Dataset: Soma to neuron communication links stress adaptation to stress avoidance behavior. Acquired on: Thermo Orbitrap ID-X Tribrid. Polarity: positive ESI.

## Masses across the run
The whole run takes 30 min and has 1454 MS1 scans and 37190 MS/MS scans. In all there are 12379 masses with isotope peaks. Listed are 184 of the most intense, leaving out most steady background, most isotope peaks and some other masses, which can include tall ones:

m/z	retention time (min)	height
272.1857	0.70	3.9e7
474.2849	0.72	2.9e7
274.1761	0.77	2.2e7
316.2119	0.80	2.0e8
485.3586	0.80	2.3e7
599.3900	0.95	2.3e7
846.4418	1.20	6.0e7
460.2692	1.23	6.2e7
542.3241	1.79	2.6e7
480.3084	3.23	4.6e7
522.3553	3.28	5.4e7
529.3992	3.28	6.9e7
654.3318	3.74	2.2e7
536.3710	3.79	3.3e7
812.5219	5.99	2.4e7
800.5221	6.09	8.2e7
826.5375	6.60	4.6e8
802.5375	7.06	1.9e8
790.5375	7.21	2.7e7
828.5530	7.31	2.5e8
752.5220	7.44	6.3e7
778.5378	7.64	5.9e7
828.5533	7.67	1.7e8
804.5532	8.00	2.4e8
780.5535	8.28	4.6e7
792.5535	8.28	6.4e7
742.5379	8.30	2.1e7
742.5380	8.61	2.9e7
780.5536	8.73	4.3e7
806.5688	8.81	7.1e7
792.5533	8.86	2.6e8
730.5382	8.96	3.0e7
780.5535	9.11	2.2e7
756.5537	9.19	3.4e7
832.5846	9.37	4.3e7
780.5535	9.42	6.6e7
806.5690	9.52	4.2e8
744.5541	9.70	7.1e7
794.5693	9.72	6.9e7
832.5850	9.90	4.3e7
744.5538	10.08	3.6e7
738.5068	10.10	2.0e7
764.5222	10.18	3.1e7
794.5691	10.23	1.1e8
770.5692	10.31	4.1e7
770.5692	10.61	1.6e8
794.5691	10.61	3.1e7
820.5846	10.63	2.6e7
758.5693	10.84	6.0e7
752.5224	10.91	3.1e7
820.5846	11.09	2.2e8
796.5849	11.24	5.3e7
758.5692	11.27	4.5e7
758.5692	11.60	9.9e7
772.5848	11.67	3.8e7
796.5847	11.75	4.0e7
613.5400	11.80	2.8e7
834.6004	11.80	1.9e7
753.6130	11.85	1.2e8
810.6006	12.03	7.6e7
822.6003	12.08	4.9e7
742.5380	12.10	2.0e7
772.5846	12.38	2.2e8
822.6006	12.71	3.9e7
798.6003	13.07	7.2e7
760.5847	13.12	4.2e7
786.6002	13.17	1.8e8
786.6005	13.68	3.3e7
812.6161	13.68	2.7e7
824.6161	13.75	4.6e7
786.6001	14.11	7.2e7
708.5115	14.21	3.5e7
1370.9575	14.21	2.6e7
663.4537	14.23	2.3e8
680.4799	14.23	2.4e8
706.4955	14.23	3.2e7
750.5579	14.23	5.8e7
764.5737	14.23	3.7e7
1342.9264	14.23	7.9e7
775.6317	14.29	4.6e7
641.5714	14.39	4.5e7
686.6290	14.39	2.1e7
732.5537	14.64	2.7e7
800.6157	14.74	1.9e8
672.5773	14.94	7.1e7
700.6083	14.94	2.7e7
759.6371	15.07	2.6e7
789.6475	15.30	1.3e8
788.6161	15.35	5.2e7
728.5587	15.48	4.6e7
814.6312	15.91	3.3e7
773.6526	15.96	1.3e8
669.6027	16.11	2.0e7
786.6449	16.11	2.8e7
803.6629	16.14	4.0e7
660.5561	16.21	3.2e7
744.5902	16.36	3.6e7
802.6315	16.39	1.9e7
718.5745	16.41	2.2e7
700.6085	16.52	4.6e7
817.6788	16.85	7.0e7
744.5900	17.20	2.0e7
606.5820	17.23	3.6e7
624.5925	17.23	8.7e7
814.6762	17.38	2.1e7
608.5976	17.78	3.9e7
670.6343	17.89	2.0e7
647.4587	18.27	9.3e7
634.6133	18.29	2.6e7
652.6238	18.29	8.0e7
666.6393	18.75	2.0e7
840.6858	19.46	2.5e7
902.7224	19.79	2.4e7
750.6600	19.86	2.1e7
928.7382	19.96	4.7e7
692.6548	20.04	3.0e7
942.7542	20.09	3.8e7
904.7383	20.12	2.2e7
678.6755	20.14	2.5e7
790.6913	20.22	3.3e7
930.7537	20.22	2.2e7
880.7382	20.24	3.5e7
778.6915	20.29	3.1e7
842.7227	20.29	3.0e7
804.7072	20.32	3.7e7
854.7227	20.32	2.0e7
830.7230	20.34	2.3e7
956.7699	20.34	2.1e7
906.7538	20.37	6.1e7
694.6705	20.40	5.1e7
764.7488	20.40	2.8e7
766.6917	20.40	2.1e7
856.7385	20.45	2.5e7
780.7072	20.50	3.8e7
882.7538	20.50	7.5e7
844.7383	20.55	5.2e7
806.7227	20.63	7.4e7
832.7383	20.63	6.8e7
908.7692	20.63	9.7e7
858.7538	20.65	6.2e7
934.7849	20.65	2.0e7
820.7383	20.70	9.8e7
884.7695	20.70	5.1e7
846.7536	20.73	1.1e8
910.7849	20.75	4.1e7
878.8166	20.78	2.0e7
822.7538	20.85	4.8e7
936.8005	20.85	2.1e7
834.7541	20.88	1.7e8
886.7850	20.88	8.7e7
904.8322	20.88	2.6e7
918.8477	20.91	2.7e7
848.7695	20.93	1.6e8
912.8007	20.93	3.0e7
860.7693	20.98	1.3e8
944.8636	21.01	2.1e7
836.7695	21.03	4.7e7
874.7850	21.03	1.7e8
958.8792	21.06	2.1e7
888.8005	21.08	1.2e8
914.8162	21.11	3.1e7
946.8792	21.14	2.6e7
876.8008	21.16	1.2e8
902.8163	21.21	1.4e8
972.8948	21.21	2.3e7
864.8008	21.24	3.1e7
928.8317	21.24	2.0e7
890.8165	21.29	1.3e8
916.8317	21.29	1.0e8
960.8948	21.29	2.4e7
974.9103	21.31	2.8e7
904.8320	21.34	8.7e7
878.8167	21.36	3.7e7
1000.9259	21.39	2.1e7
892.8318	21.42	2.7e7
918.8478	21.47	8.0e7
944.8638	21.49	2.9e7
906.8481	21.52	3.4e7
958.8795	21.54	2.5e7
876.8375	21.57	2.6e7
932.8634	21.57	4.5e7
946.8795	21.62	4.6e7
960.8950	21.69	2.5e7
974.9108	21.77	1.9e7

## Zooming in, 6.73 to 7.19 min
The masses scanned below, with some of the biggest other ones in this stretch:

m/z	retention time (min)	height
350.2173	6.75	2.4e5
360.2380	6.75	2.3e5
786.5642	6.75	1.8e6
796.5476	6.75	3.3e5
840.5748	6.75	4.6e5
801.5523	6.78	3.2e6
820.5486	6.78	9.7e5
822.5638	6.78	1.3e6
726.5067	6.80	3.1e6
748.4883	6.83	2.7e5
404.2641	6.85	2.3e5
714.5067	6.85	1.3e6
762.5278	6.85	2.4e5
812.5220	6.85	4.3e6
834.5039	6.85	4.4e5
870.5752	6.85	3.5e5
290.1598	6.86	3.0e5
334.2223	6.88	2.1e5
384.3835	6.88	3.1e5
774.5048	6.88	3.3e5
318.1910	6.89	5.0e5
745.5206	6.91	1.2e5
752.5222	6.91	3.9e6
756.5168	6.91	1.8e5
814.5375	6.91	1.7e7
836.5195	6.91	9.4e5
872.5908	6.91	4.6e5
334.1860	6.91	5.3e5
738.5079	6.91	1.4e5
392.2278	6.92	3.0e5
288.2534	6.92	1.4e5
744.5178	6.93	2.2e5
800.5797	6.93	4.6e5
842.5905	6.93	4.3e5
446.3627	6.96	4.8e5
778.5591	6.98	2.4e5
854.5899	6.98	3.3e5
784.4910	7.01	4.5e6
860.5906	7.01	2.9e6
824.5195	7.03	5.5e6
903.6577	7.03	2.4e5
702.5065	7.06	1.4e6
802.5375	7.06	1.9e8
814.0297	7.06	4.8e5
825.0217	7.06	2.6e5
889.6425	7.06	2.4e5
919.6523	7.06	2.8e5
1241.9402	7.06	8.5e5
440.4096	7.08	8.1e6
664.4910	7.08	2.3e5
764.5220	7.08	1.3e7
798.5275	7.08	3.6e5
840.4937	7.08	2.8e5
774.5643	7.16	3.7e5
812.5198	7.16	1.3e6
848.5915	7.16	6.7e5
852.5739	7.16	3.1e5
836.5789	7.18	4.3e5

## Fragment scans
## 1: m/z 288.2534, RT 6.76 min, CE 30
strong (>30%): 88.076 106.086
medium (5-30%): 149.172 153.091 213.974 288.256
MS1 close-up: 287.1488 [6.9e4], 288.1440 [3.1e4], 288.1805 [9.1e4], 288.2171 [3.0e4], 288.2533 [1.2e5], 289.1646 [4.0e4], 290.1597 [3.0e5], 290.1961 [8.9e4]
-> Likely formula C16H33NO3 ([M+H]+, ion C16H34NO3+). Estimated probability 0.89. The spectrum may be mixed.
Peaks:
- m/z 288.256 precursor
- m/z 153.091 C9H13O2+
- m/z 106.086 C4H12NO2+
- m/z 88.076 C4H10NO+
Structure candidates for C16H33NO3 [M+H]+, most likely first:
- Lauryl diethanolamide, CCCCCCCCCCCC(=O)N(CCO)CCO (0.32)
- none of these (0.68)

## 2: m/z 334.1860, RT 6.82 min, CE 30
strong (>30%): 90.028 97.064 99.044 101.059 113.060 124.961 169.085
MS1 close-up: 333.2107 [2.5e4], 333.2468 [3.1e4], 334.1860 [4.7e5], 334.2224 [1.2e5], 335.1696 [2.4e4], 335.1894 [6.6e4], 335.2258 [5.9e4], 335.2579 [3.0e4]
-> Ion formula probably C15H28NO7+. A better scan would help confirm this. Estimated probability 0.88.
Peaks:
- m/z 113.060 C6H9O2+
- m/z 101.059 C5H9O2+
- m/z 99.044 C5H7O2+
- m/z 97.064 C6H9O+

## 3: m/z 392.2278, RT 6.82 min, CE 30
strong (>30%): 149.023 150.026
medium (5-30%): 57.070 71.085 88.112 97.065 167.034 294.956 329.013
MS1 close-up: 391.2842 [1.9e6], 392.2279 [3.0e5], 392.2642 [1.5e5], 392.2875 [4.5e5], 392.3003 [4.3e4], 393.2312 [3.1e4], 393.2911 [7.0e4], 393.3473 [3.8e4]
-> Ion formula probably C18H34NO8+. This spectrum alone may not be enough to confirm it. Estimated probability 0.73. The spectrum may be mixed.
Peaks:
- m/z 167.034 C8H7O4+
- m/z 149.023 C8H5O3+
- m/z 97.065 C6H9O+
- m/z 71.085 C5H11+
- m/z 57.070 C4H9+

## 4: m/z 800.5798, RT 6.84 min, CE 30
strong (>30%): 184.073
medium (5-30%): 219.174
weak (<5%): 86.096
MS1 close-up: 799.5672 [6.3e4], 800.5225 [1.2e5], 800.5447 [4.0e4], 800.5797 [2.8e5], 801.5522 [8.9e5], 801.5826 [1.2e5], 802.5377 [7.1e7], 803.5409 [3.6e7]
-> Probably PC 36:3;O, C44H82NO9P, as [M+H]+. Estimated probability 0.82.
Peaks:
- m/z 219.174 C15H23O+
- m/z 184.073 C5H15NO4P+

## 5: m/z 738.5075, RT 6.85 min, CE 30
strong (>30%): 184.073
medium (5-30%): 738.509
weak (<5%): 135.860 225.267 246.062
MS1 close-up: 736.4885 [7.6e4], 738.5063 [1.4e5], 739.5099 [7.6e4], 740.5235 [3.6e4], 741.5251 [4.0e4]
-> Ion formula probably C41H73NO8P+.
Peaks:
- m/z 738.509 precursor
- m/z 184.073 C5H15NO4P+

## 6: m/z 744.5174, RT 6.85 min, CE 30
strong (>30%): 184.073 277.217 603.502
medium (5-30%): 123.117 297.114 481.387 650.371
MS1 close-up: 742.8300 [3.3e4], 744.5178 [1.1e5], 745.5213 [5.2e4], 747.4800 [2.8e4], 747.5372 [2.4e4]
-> Ion formula probably C40H75NO9P+.

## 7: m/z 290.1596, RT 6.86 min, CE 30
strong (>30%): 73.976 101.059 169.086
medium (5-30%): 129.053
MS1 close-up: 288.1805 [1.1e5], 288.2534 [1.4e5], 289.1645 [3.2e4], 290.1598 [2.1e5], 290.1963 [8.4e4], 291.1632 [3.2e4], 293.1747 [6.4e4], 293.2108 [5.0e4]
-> Likely formula C13H20O6 ([M+NH4]+, ion C13H24NO6+). A better scan would help confirm this. Estimated probability 0.86.
Peaks:
- m/z 169.086 C9H13O3+
- m/z 129.053 C6H9O3+
- m/z 101.059 C5H9O2+

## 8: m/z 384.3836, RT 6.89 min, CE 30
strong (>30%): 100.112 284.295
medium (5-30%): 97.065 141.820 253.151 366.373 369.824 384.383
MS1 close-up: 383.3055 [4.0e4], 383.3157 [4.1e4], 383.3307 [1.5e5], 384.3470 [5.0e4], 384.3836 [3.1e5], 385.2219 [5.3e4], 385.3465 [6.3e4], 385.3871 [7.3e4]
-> Likely formula C24H49NO2 ([M+H]+, ion C24H50NO2+). Estimated probability 0.85. Class: Fatty Acyls.
Peaks:
- m/z 384.383 precursor
- m/z 366.373 C24H48NO+
- m/z 284.295 C18H38NO+
- m/z 100.112 C6H14N+
- m/z 97.065 C6H9O+

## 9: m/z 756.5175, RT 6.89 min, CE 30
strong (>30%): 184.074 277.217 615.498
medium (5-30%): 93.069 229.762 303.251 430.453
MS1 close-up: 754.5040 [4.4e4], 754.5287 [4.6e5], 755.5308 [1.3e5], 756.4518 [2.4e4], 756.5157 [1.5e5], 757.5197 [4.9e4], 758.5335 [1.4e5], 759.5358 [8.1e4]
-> Ion formula C41H75NO9P+; adduct and structure open. Estimated probability 0.97. Class: Glycerophospholipids.
Peaks:
- m/z 615.498 C39H67O5+
- m/z 277.217 C18H29O2+
- m/z 184.074 C5H15NO4P+
- m/z 93.069 C7H9+

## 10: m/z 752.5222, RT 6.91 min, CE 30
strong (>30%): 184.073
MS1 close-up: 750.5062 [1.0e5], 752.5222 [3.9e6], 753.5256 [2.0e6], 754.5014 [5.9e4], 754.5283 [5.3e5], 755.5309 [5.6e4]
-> Likely formula C42H74NO8P ([M+H]+, ion C42H75NO8P+). Estimated probability 0.99.
Peaks:
- m/z 184.073 C5H15NO4P+

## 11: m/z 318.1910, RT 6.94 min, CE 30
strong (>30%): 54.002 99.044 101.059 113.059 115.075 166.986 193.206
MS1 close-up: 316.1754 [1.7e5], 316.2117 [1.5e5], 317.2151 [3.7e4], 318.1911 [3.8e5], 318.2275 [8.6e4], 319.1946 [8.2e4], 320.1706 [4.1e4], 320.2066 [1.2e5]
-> Ion formula C15H28NO6+; adduct and structure open. A better scan would help confirm this. Estimated probability 0.95.
Peaks:
- m/z 115.075 C6H11O2+
- m/z 113.059 C6H9O2+
- m/z 101.059 C5H9O2+
- m/z 99.044 C5H7O2+

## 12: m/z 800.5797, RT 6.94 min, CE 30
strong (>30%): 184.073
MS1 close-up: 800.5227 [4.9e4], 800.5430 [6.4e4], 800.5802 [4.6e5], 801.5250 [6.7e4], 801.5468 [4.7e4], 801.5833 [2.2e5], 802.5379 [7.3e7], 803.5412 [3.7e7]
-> Ion formula probably C44H83NO9P+. Estimated probability 0.88. Class: Glycerophospholipids.
Peaks:
- m/z 184.073 C5H15NO4P+

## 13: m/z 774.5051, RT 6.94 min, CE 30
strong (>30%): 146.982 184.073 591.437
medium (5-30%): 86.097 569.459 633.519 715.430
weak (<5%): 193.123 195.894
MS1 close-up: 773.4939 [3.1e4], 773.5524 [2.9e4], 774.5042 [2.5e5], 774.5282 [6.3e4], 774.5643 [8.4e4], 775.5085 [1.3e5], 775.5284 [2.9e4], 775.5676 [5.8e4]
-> Ion formula C42H74NNaO8P+; adduct and structure open. Estimated probability 0.96.
Peaks:
- m/z 715.430 C39H65NaO8P+
- m/z 146.982 C2H5NaO4P+
- m/z 86.097 C5H12N+

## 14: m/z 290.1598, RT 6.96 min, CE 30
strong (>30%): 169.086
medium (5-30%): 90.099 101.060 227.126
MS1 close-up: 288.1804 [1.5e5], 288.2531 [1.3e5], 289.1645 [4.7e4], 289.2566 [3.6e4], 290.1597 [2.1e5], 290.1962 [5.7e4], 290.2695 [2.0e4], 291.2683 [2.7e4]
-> Ion formula C13H24NO6+; adduct and structure open. Estimated probability 0.95.
Peaks:
- m/z 169.086 C9H13O3+
- m/z 101.060 C5H9O2+

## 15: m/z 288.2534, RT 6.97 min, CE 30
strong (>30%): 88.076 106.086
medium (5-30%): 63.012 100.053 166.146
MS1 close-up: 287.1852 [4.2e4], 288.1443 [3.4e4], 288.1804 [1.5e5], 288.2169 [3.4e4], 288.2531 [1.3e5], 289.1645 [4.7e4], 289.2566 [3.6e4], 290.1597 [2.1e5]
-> Likely formula C16H33NO3 ([M+H]+, ion C16H34NO3+). Estimated probability 0.89. The spectrum may be mixed.
Peaks:
- m/z 106.086 C4H12NO2+
- m/z 88.076 C4H10NO+
Structure candidates for C16H33NO3 [M+H]+, most likely first:
- Lauryl diethanolamide, CCCCCCCCCCCC(=O)N(CCO)CCO (0.32)
- none of these (0.68)

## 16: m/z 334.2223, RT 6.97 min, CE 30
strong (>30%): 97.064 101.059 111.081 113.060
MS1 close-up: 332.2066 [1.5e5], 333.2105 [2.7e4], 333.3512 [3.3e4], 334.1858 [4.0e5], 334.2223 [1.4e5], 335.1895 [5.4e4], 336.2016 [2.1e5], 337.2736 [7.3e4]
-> Ion formula C16H32NO6+; adduct and structure open. Estimated probability 0.92.
Peaks:
- m/z 113.060 C6H9O2+
- m/z 111.081 C7H11O+
- m/z 101.059 C5H9O2+
- m/z 97.064 C6H9O+

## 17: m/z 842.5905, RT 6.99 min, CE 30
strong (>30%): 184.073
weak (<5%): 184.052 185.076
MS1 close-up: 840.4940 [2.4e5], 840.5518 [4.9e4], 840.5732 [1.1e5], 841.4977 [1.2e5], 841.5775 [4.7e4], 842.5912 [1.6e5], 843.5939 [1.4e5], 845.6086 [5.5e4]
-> Ion formula C46H85NO10P+; adduct and structure open. Estimated probability 0.96.
Peaks:
- m/z 184.073 C5H15NO4P+

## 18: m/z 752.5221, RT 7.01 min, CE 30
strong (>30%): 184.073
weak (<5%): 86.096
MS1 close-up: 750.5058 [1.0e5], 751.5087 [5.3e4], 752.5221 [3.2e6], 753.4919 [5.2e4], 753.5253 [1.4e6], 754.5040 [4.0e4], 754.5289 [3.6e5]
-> Lipid PC 34:5 (C42H74NO8P, [M+H]+); chains and positions are not fixed. Estimated probability 0.99.
Peaks:
- m/z 184.073 C5H15NO4P+

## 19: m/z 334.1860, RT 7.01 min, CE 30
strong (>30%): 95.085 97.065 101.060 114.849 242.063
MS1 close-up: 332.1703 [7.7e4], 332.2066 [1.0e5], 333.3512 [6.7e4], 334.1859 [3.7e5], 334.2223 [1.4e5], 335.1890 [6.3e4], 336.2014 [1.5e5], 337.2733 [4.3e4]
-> Ion formula C15H28NO7+; adduct and structure open. A better scan would help confirm this. Estimated probability 0.90.
Peaks:
- m/z 101.060 C5H9O2+
- m/z 97.065 C6H9O+
- m/z 95.085 C7H11+

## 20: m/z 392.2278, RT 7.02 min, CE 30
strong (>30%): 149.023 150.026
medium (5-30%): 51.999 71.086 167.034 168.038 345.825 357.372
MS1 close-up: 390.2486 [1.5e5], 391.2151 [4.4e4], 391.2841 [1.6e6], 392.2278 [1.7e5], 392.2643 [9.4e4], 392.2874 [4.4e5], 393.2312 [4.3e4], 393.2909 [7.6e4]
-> Tentatively CCC=CCC1C(CC(=O)O)CCC1OC1OC(CO)C(O)C(O)C1O or a related isomer (C18H30O8, [M+NH4]+). This spectrum alone may not be enough to confirm it. Estimated probability 0.51. The spectrum may be mixed.
Peaks:
- m/z 167.034 C8H7O4+
- m/z 149.023 C8H5O3+
- m/z 71.086 C5H11+
Structure candidates for C18H30O8 [M+NH4]+, most likely first:
- CCC=CCC1C(CC(=O)O)CCC1OC1OC(CO)C(O)C(O)C1O (0.27)
- CCC=CCC1CCC(OC2OC(CO)C(O)C(O)C2O)C1CC(=O)O (0.04)
- none of these (0.69)

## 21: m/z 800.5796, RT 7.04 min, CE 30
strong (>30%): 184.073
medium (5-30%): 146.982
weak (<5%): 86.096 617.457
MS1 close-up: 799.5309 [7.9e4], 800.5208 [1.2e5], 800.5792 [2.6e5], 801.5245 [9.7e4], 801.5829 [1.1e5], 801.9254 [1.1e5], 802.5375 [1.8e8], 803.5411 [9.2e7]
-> Likely formula C44H82NO9P ([M+H]+, ion C44H83NO9P+). Estimated probability 0.74. Class: Glycerophospholipids.
Peaks:
- m/z 184.073 C5H15NO4P+
- m/z 86.096 C5H12N+

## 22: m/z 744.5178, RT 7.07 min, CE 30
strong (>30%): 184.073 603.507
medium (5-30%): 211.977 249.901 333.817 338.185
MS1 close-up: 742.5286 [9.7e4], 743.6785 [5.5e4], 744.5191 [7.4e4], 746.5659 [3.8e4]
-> Ion formula probably C40H75NO9P+.

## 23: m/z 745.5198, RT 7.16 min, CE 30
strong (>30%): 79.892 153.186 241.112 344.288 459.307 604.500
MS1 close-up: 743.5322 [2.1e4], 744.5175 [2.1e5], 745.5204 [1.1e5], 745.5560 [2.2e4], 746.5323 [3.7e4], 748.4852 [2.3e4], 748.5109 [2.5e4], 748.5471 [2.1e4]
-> Ion formula probably C40H75NO9P+. The selected precursor is its M+1 isotope peak.

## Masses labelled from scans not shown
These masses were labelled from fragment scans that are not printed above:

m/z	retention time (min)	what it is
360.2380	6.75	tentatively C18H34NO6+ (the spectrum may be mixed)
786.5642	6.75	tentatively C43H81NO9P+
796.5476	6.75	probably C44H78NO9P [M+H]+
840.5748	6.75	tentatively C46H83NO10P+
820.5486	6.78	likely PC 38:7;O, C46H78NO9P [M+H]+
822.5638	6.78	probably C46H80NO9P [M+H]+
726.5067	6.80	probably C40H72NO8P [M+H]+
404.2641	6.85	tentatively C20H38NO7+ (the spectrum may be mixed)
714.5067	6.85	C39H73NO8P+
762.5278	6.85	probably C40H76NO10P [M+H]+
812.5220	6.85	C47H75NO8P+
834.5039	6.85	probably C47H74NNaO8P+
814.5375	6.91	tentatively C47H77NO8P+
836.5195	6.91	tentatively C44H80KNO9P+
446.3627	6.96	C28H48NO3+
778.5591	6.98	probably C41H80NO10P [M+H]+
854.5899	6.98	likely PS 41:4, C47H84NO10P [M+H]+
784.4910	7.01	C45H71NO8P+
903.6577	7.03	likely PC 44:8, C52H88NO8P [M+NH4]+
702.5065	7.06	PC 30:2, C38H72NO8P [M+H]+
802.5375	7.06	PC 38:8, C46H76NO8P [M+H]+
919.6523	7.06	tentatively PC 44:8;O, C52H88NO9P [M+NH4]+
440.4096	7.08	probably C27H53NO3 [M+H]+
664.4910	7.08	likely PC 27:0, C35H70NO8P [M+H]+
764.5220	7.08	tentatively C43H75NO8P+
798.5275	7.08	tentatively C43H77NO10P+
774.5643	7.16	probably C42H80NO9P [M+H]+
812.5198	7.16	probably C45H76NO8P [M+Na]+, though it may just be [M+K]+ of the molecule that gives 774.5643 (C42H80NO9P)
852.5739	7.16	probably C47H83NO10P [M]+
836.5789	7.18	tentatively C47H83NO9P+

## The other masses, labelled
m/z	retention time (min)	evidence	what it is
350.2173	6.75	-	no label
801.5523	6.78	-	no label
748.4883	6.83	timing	probably [M+Na]+ of the molecule that gives 726.5067 (C40H72NO8P)
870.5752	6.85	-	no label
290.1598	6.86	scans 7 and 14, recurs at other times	probably C13H20O6 [M+NH4]+ (perhaps background, or a peak's tail)
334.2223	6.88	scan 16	C16H32NO6+
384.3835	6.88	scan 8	probably C24H49NO2 [M+H]+
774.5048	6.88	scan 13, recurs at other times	C42H74NNaO8P+ (perhaps background, or a peak's tail)
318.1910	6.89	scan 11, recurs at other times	probably C15H28NO6+ (perhaps background, or a peak's tail)
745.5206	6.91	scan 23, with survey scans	probably an isotope peak of 744.5178
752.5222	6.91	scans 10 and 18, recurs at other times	PC 34:5, C42H74NO8P [M+H]+ (perhaps background, or a peak's tail)
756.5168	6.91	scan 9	C41H75NO9P+
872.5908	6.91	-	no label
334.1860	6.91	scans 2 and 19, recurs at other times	tentatively C15H28NO7+ (perhaps background, or a peak's tail)
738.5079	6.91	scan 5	tentatively C41H73NO8P+
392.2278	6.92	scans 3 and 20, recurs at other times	tentatively CCC=CCC1C(CC(=O)O)CCC1OC1OC(CO)C(O)C(O)C1O or an isomer, C18H30O8 [M+NH4]+ (the spectrum may be mixed) (perhaps background, or a peak's tail)
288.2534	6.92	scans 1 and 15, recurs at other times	probably C16H33NO3 [M+H]+ (the spectrum may be mixed) (perhaps background, or a peak's tail)
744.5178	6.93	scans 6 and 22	tentatively C40H75NO9P+
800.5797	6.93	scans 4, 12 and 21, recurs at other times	likely PC 36:3;O, C44H82NO9P [M+H]+ (perhaps background, or a peak's tail)
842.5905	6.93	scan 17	C46H85NO10P+
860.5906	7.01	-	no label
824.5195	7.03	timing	probably [M+Na]+ of the molecule that gives 802.5375 (PC 38:8)
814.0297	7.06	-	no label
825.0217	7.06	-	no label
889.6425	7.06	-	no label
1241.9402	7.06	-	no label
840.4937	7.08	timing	probably [M+K]+ of the molecule that gives 802.5375 (PC 38:8)
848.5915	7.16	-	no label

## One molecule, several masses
- At 6.80 min, 2 masses probably come from one molecule, C40H72NO8P: 726.5067 [M+H]+ and 748.4883 [M+Na]+.
- At 7.06 min, 3 masses probably come from one molecule, PC 38:8 (C46H76NO8P): 802.5375 [M+H]+, 824.5195 [M+Na]+ and 840.4937 [M+K]+.